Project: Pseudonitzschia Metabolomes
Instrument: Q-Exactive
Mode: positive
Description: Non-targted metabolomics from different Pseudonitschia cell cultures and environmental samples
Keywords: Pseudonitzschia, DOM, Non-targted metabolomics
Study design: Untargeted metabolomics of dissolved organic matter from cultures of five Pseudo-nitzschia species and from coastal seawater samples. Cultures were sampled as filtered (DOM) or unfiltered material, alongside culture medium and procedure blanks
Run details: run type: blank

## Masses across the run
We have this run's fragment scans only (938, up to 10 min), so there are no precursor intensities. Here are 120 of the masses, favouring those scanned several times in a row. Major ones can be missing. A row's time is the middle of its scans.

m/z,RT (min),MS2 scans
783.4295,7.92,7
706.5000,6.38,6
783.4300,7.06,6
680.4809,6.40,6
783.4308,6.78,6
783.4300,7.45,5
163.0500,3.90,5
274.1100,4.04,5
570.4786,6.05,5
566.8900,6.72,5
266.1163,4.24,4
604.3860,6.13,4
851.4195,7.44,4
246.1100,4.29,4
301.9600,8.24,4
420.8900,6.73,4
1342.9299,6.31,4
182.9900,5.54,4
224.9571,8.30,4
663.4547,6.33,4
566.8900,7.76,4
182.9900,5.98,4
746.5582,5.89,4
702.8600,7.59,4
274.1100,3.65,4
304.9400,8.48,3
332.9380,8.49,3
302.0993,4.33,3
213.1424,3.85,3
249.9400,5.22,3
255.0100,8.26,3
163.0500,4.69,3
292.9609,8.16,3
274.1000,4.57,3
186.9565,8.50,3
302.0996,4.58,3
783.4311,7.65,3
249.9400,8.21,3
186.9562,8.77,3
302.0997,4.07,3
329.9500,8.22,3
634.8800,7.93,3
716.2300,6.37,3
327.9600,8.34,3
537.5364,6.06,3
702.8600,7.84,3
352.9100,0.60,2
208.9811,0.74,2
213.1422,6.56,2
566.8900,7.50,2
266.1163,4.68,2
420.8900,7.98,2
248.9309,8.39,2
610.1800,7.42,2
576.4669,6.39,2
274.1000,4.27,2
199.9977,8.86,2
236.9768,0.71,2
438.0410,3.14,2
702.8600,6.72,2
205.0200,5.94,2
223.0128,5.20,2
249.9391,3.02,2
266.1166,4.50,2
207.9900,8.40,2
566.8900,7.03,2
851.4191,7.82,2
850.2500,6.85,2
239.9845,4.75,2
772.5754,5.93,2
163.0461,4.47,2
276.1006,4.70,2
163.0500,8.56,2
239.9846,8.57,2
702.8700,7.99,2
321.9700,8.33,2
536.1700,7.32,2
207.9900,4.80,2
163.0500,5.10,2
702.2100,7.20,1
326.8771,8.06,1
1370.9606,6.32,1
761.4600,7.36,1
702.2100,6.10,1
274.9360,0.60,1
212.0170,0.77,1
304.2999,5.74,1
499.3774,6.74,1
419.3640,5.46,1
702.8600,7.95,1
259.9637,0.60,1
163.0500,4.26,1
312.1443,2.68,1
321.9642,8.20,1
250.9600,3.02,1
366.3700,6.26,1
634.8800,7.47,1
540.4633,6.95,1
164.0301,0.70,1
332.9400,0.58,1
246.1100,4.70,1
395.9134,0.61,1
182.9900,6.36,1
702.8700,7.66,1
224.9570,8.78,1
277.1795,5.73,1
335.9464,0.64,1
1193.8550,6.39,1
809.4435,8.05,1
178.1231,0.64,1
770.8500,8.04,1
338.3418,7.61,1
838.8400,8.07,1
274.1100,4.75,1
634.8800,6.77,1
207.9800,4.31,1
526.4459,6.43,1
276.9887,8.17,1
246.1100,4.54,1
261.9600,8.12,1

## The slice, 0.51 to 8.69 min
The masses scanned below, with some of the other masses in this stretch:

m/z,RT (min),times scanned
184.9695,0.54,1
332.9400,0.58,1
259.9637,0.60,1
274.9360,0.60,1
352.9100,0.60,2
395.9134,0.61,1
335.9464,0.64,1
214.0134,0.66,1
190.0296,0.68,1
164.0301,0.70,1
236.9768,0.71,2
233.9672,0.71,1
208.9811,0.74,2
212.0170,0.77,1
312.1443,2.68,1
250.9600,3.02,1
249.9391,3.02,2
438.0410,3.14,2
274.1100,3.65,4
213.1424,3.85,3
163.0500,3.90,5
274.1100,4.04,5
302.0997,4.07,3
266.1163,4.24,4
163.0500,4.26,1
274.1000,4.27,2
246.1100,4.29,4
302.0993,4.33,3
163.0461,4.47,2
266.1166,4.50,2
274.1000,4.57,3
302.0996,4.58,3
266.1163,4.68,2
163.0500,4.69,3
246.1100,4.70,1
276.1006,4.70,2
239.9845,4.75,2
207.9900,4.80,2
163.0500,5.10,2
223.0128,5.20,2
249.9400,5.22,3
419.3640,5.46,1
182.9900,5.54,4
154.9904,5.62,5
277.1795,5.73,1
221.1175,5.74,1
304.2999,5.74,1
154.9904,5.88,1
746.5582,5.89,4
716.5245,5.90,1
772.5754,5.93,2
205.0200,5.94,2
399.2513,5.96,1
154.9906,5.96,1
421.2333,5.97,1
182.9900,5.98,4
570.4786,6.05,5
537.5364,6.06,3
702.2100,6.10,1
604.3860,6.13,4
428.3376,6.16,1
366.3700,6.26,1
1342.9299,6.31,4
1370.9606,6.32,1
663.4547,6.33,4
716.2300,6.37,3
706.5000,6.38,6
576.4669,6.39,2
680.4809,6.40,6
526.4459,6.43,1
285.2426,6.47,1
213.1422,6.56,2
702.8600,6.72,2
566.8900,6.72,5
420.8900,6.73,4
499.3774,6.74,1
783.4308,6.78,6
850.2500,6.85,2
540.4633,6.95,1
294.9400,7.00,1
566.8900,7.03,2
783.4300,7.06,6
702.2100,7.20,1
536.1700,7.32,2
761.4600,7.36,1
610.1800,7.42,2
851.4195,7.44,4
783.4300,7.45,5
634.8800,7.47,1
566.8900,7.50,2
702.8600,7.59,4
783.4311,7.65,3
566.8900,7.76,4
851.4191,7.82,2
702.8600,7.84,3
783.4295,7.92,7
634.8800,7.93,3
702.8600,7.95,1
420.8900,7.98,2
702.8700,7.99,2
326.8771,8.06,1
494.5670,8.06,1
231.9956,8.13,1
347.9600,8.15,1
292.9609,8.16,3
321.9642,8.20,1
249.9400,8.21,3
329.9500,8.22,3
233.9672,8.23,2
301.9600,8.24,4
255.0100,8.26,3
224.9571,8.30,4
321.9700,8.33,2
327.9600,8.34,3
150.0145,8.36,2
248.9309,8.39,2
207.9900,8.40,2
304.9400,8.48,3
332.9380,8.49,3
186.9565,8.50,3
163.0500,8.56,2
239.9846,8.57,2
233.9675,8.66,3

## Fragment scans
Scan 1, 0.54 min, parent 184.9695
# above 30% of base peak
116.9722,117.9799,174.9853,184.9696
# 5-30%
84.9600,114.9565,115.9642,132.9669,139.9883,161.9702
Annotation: Reads as inorganic or metal-containing ion. (p = 0.80)

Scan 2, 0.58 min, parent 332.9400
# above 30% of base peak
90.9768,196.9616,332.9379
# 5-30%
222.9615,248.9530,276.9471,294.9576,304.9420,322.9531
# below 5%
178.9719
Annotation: Reads as inorganic or metal-containing ion. (p = 0.80)

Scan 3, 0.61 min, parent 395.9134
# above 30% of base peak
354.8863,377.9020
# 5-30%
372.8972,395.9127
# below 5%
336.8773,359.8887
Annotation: Precursor loses H2O to 377.9020. Formula candidates: C7H5NNaO13P2+, score 0.26. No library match.

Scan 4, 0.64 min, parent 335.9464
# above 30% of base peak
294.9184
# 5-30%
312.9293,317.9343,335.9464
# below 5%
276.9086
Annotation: Reads as inorganic or metal-containing ion. (p = 0.80)

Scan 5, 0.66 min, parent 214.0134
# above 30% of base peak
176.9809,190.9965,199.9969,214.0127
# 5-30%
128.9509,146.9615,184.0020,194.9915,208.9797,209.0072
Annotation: Reads as inorganic or metal-containing ion. (p = 0.80)

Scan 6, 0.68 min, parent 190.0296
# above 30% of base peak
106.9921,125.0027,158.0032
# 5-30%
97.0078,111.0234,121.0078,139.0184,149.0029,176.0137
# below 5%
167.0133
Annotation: Precursor loses CH4O to 158.0032. Formula candidates: C8H9NNaOS+, score 0.08. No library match.

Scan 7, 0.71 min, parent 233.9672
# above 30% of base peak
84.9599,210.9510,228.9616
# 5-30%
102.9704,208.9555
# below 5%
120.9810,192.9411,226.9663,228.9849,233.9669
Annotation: Reads as inorganic or metal-containing ion. (p = 0.80)

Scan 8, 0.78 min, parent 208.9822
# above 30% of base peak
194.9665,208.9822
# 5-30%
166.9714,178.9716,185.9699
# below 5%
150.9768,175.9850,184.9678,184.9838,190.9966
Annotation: Reads as inorganic or metal-containing ion. (p = 0.80)

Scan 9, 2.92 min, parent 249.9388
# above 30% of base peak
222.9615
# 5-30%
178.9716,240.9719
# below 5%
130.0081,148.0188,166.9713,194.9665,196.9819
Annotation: Reads as inorganic or metal-containing ion. (p = 0.80)

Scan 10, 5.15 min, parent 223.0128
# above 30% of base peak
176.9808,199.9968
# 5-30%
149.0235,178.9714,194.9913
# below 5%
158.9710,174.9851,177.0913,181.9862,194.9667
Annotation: Reads as metal adduct ion. (p = 0.66)

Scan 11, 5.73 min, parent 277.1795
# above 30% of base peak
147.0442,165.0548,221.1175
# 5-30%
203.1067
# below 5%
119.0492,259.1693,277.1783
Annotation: Peaks explained: 221.1175 C13H17O3+, 165.0548 C9H9O3+, 147.0442 C9H7O2+. Composition C17H25O3+; not identified further. (p = 1.00) Likely class: Cinnamic acids and derivatives.

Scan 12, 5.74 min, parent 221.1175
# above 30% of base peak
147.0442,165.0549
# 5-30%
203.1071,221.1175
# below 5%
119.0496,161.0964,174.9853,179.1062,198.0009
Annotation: Assigned ions: 203.1071 C13H15O2+, 165.0549 C9H9O3+, 147.0442 C9H7O2+. Composition C13H17O3+; not identified further. (p = 1.00)

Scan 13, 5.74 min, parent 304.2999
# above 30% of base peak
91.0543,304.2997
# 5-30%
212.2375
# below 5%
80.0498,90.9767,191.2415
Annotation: Benzododecinium, CCCCCCCCCCCC[N+](C)(C)Cc1ccccc1 or a close isomer (C21H38N, [M]+). (p = 0.97) Likely class: Benzene and substituted derivatives.

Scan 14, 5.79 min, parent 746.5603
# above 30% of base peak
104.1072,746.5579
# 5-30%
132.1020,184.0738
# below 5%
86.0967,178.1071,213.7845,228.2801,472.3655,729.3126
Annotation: Ion C44H76NO8+, likely [M+H]+ of C44H75NO8; structure open. This scan alone may not settle the call. (p = 0.77)

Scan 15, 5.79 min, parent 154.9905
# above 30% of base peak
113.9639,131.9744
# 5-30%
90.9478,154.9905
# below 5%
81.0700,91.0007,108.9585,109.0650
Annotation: Reads as inorganic or metal-containing ion. (p = 0.80)

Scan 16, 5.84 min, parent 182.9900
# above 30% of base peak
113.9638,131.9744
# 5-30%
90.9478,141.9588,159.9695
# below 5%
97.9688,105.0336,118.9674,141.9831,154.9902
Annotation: Reads as inorganic or metal-containing ion. (p = 0.80)

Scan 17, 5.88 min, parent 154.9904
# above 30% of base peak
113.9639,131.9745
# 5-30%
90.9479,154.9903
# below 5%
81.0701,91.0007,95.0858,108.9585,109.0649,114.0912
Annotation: Reads as inorganic or metal-containing ion. (p = 0.80)

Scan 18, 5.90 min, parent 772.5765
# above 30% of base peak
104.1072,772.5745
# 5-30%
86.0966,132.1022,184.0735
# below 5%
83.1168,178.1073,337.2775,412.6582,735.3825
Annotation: Fragment formulas: 132.1022 C6H14NO2+, 104.1072 C5H14NO+, 86.0966 C5H12N+. Tentative composition C46H78NO8+.

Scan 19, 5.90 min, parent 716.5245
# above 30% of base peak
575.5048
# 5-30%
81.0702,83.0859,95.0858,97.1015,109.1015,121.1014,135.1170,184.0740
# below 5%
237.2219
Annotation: Composition C39H75NO8P+; not identified further. (p = 1.00) Likely class: Glycerophospholipids.

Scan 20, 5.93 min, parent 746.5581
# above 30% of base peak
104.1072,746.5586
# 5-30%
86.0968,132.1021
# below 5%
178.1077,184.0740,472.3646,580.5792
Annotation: Ion C44H76NO8+, likely [M+H]+ of C44H75NO8; structure open. (p = 1.00) Likely class: Glycerolipids.

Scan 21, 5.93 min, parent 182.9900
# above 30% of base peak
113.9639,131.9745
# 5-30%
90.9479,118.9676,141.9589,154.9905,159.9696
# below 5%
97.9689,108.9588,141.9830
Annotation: Reads as inorganic or metal-containing ion. (p = 0.80)

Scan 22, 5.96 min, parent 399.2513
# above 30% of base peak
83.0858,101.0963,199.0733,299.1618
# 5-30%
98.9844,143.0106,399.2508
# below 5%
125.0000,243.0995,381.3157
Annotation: Fragment formulas: 199.0733 C6H16O5P+, 101.0963 C6H13O+. [M+H]+ of Tri(butoxyethyl)phosphate (C18H39O7P); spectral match. O(CCCC)CCOP(=O)(OCCOCCCC)OCCOCCCC. Class: Organic acids and derivatives / Organic phosphoric acids and derivatives.

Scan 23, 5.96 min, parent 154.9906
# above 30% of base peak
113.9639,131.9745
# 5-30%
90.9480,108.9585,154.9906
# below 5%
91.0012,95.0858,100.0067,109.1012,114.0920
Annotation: Probably not a sample metabolite as such: iron adduct ion, FeC4H7N2O+. (p = 0.92)

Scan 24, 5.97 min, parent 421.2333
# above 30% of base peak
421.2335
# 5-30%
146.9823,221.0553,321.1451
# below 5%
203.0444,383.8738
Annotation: Comes out with scan 22, and the two masses fit one molecule, C18H39O7P, as [M+H]+ there and [M+Na]+ here. So this ion is probably C18H39NaO7P+.
Candidates for C18H39O7P [M+Na]+, with the chance of each:
- Tri(butoxyethyl)phosphate, CCCCOCCOP(=O)(OCCOCCCC)OCCOCCCC 0.17
- not listed 0.83

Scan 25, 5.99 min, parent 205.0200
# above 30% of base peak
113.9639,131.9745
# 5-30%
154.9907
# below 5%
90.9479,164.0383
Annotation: Reads as inorganic or metal-containing ion. (p = 0.80)

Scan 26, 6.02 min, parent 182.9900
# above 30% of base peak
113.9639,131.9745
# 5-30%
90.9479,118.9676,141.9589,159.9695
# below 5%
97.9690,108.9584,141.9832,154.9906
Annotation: Reads as inorganic or metal-containing ion. (p = 0.80)

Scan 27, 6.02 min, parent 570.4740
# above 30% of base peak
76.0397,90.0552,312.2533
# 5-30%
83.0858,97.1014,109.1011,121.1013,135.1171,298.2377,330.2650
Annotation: Fragment formulas: 330.2650 C18H36NO4+, 312.2533 C18H34NO3+, 90.0552 C3H8NO2+, 76.0397 C2H6NO2+. Ion C33H64NO6+, likely [M+H]+ of C33H63NO6; structure open. (p = 0.84). Likely class: Carboxylic acids and derivatives.
Candidates for C33H63NO6 [M+H]+, with the chance of each:
- COC(=O)CNC(=O)CC(CCCCCCCCCC(C)C)OC(=O)CC(O)CCCCCCCCCC(C)C (in silico) 0.14
- CC(C)CCCCCCCCCCC(CC(=O)NCC(=O)O)OC(=O)CC(O)CCCCCCCCCC(C)C (in silico) 0.03
- not listed 0.83

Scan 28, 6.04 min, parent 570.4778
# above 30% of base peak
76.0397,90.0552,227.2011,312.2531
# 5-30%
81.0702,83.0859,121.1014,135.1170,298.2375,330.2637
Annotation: No confident formula. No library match.

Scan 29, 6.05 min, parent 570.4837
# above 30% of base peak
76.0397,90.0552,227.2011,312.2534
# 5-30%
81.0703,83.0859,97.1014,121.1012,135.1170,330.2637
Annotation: Formula candidates: C32H64N3O5+, score 0.22. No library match.

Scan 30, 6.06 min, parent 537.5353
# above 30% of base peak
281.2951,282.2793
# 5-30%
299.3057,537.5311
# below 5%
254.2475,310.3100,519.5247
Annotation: Fragments: 299.3057 C18H39N2O+, 282.2793 C18H36NO+, 281.2951 C18H37N2+. [M+H]+ of C34H68N2O2; a weak lead is N-[2-(hexadecanoylamino)ethyl]hexadecanamide, CCCCCCCCCCCCCCCC(=O)NCCNC(=O)CCCCCCCCCCCCCCC or something close to it. (p = 0.63) Likely class: Fatty Acyls.

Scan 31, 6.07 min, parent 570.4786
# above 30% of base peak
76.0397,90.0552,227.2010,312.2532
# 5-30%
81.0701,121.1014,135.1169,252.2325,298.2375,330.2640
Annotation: No confident formula. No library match.

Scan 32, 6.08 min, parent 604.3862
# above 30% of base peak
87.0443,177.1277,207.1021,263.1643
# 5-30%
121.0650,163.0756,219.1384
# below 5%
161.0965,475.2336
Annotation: [M+NH4]+ of C34H50O8, probably Cc1cc(CCC(=O)OCCOCCOCCOC(=O)CCc2cc(C)c(O)c(C(C)(C)C)c2)cc(C(C)(C)C)c1O. (p = 0.85). Likely class: Benzene and substituted derivatives.
Candidates for C34H50O8 [M+NH4]+, with the chance of each:
- Cc1cc(CCC(=O)OCCOCCOCCOC(=O)CCc2cc(C)c(O)c(C(C)(C)C)c2)cc(C(C)(C)C)c1O 0.85
- not listed 0.15

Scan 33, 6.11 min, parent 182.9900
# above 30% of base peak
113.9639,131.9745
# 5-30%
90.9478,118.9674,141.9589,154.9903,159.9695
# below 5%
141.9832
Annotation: Reads as inorganic or metal-containing ion. (p = 0.80)

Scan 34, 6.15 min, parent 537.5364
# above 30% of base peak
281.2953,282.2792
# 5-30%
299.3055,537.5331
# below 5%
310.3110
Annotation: Assigned product ions: 299.3055 C18H39N2O+, 282.2792 C18H36NO+, 281.2953 C18H37N2+. [M+H]+ of C34H68N2O2; a weak lead is N-[2-(hexadecanoylamino)ethyl]hexadecanamide, CCCCCCCCCCCCCCCC(=O)NCCNC(=O)CCCCCCCCCCCCCCC or something close to it. (p = 0.63) Likely class: Fatty Acyls.

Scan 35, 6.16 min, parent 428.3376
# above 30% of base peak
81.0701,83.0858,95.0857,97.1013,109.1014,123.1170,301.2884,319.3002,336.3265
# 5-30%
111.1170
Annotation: Fragment formulas: 336.3265 C22H42NO+, 319.3002 C22H39O+, 95.0857 C7H11+, 81.0701 C6H9+. Composition C24H46NO5+; not identified further. (p = 0.96)

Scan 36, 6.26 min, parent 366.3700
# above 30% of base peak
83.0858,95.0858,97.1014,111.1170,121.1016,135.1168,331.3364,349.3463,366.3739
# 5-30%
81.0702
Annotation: No confident formula. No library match.

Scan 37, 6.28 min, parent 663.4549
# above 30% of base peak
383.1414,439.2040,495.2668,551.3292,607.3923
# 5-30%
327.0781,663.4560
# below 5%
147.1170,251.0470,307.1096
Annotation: Level 2: Tris(2,4-di-tert-butylphenyl)phosphate | C42H63O4P | [M+H]+ | CC(C)(C)c1ccc(OP(=O)(Oc2ccc(C(C)(C)C)cc2C(C)(C)C)Oc2ccc(C(C)(C)C)cc2C(C)(C)C)c(C(C)(C)C)c1. (Organic acids and derivatives > Organic phosphoric acids and derivatives)

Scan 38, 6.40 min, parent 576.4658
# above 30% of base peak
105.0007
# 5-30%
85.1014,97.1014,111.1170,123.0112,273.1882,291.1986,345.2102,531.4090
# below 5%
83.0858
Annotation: Composition C32H66NO5S+; not identified further. (p = 0.96) Likely class: Carboxylic acids and derivatives.

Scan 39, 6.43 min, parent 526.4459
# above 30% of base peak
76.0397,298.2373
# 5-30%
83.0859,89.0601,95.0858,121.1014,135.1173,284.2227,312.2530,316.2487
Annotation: Fragment formulas: 298.2373 C17H32NO3+, 284.2227 C16H30NO3+, 76.0397 C2H6NO2+. Ion C31H60NO5+, likely [M+H]+ of C31H59NO5; structure open. (p = 1.00) Likely class: Carboxylic acids and derivatives.

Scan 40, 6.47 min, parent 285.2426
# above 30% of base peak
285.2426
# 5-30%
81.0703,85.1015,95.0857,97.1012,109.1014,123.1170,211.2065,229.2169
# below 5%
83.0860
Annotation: Composition C17H33O3+; not identified further. (p = 1.00)

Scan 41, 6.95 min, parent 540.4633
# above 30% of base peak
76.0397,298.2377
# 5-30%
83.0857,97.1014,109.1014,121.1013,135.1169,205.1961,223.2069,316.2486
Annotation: Composition C32H62NO5+; not identified further. (p = 1.00) Likely class: Carboxylic acids and derivatives.

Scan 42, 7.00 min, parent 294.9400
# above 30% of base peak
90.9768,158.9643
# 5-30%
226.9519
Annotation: Reads as salt cluster ion. (p = 0.80)

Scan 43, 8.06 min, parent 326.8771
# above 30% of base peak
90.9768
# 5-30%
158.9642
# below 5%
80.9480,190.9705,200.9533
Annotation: Probably not a sample metabolite as such: salt cluster ion, C2H4O4Cl2F3Na3K+. This scan alone may not settle the call. (p = 0.95)

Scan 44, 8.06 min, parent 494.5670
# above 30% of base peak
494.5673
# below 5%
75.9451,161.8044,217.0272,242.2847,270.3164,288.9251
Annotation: Assigned product ions: 270.3164 C18H40N+, 242.2847 C16H36N+. Composition C34H72N+; not identified further. (p = 0.97)

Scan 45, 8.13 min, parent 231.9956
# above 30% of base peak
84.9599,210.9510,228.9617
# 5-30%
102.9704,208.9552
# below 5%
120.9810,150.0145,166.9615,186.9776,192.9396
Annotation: Reads as inorganic or metal-containing ion. (p = 0.80)

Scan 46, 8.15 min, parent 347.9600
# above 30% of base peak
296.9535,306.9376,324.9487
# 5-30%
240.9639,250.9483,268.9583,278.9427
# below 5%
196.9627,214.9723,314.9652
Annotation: Reads as inorganic or metal-containing ion. (p = 0.80)

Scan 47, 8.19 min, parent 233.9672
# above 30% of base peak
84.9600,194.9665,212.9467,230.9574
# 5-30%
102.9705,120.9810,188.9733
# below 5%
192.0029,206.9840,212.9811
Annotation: Reads as inorganic or metal-containing ion. (p = 0.80)

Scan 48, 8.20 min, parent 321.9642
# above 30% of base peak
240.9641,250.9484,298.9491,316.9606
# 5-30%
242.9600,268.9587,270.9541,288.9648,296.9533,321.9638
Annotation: Reads as inorganic or metal-containing ion. (p = 0.80)

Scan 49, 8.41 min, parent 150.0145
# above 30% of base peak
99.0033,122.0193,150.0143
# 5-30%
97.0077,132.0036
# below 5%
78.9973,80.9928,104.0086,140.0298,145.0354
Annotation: Precursor loses H2O to 132.0036, CO to 122.0193. No confident formula. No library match.

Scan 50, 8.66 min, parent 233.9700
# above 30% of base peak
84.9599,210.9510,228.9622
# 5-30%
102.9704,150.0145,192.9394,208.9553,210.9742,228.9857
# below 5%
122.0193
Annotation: Reads as inorganic or metal-containing ion. (p = 0.80)

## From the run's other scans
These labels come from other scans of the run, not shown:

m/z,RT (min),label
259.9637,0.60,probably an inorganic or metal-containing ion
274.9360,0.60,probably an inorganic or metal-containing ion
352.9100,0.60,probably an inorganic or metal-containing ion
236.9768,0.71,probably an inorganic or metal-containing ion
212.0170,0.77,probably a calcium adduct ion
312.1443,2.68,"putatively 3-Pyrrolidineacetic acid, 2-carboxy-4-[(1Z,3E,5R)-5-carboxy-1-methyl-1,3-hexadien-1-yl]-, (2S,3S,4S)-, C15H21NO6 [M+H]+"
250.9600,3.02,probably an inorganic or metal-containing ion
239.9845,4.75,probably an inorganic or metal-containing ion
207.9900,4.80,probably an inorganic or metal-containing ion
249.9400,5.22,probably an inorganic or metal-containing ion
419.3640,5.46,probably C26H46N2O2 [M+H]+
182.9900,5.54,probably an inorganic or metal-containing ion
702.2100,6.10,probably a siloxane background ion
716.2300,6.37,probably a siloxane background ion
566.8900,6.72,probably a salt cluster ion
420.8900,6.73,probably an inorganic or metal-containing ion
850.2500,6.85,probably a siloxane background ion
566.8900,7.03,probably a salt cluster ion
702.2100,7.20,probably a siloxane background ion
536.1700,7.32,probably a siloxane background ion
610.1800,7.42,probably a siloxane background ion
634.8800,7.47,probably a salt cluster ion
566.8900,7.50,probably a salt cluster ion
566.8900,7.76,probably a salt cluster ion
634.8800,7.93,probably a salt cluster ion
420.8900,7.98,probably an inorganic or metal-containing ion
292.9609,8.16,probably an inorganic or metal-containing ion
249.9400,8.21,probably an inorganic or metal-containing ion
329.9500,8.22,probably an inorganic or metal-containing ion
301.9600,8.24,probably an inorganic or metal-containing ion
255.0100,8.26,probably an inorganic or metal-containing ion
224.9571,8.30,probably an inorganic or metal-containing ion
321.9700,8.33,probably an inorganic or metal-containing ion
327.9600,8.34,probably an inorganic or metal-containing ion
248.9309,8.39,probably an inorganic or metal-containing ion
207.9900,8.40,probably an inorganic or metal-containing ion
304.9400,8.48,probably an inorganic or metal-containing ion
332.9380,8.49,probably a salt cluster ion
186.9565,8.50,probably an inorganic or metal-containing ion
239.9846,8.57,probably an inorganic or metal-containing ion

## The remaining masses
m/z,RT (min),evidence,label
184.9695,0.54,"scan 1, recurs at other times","probably an inorganic or metal-containing ion (perhaps background, or a peak's tail)"
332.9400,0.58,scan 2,probably an inorganic or metal-containing ion
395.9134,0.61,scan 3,unassigned
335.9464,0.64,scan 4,probably an inorganic or metal-containing ion
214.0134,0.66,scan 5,probably an inorganic or metal-containing ion
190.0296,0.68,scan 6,unassigned
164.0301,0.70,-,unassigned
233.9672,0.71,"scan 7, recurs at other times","probably an inorganic or metal-containing ion (perhaps background, or a peak's tail)"
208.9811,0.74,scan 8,probably an inorganic or metal-containing ion
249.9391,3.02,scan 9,probably an inorganic or metal-containing ion
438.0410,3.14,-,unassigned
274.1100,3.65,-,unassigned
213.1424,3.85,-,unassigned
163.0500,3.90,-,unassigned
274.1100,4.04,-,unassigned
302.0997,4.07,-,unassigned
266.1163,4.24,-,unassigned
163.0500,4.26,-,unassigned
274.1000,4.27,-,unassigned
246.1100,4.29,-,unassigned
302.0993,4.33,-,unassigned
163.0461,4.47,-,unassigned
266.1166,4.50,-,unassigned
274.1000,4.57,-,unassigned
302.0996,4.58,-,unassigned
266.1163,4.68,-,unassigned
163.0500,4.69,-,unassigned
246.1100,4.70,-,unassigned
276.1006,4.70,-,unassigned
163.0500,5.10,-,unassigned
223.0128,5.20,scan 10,probably a metal adduct ion
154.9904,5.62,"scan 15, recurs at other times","probably an inorganic or metal-containing ion (perhaps background, or a peak's tail)"
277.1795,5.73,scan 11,C17H25O3+
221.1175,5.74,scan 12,C13H17O3+
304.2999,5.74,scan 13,"Benzododecinium or an isomer, C21H38N [M]+, usually a lab contaminant"
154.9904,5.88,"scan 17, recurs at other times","probably an inorganic or metal-containing ion (perhaps background, or a peak's tail)"
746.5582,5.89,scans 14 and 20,probably C44H75NO8 [M+H]+
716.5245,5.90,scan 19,C39H75NO8P+
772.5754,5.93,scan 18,tentatively C46H78NO8+
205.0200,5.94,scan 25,probably an inorganic or metal-containing ion
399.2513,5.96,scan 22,"putatively Tri(butoxyethyl)phosphate, C18H39O7P [M+H]+, usually a lab contaminant"
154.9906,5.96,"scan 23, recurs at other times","probably an iron adduct ion (perhaps background, or a peak's tail)"
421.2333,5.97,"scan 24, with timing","probably [M+Na]+ of the molecule that gives 399.2513 (putatively Tri(butoxyethyl)phosphate), usually a lab contaminant"
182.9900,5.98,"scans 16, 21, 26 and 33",probably an inorganic or metal-containing ion
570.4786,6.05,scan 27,probably C33H63NO6 [M+H]+
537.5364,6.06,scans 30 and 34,"tentatively N-[2-(hexadecanoylamino)ethyl]hexadecanamide or an isomer, C34H68N2O2 [M+H]+, usually a lab contaminant"
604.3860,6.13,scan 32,"likely Cc1cc(CCC(=O)OCCOCCOCCOC(=O)CCc2cc(C)c(O)c(C(C)(C)C)c2)cc(C(C)(C)C)c1O, C34H50O8 [M+NH4]+, usually a lab contaminant"
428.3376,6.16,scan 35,C24H46NO5+
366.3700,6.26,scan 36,unassigned
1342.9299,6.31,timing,"probably [2M+NH4]+ of the molecule that gives 663.4547 (putatively Tris(2,4-di-tert-butylphenyl)phosphate), usually a lab contaminant"
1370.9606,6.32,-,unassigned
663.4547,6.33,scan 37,"putatively Tris(2,4-di-tert-butylphenyl)phosphate, C42H63O4P [M+H]+, usually a lab contaminant"
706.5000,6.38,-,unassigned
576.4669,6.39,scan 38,C32H66NO5S+
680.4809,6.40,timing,"probably [M+NH4]+ of the molecule that gives 663.4547 (putatively Tris(2,4-di-tert-butylphenyl)phosphate), usually a lab contaminant"
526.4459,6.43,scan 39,probably C31H59NO5 [M+H]+
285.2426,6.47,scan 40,C17H33O3+
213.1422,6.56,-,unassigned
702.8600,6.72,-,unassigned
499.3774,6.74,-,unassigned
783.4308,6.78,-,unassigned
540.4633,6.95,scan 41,C32H62NO5+
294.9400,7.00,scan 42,probably a salt cluster ion
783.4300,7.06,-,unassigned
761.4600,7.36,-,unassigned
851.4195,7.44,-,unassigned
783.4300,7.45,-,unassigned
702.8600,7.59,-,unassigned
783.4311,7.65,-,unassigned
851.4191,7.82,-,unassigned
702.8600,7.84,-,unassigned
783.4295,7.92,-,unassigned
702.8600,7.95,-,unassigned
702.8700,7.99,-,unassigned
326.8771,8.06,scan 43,probably a salt cluster ion
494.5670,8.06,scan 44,C34H72N+
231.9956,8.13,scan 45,probably an inorganic or metal-containing ion
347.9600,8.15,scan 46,probably an inorganic or metal-containing ion
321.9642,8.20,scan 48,probably an inorganic or metal-containing ion
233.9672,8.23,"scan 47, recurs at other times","probably an inorganic or metal-containing ion (perhaps background, or a peak's tail)"
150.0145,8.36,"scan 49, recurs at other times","unassigned (perhaps background, or a peak's tail)"
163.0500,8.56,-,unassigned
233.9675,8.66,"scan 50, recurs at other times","probably an inorganic or metal-containing ion (perhaps background, or a peak's tail)"

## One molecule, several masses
- At 5.96 min, 2 masses probably come from one molecule, putatively Tri(butoxyethyl)phosphate (C18H39O7P), usually a lab contaminant: 399.2513 [M+H]+ and 421.2333 [M+Na]+.
- At 6.33 min, 3 masses probably come from one molecule, putatively Tris(2,4-di-tert-butylphenyl)phosphate (C42H63O4P), usually a lab contaminant: 663.4547 [M+H]+, 680.4809 [M+NH4]+ and 1342.9299 [2M+NH4]+.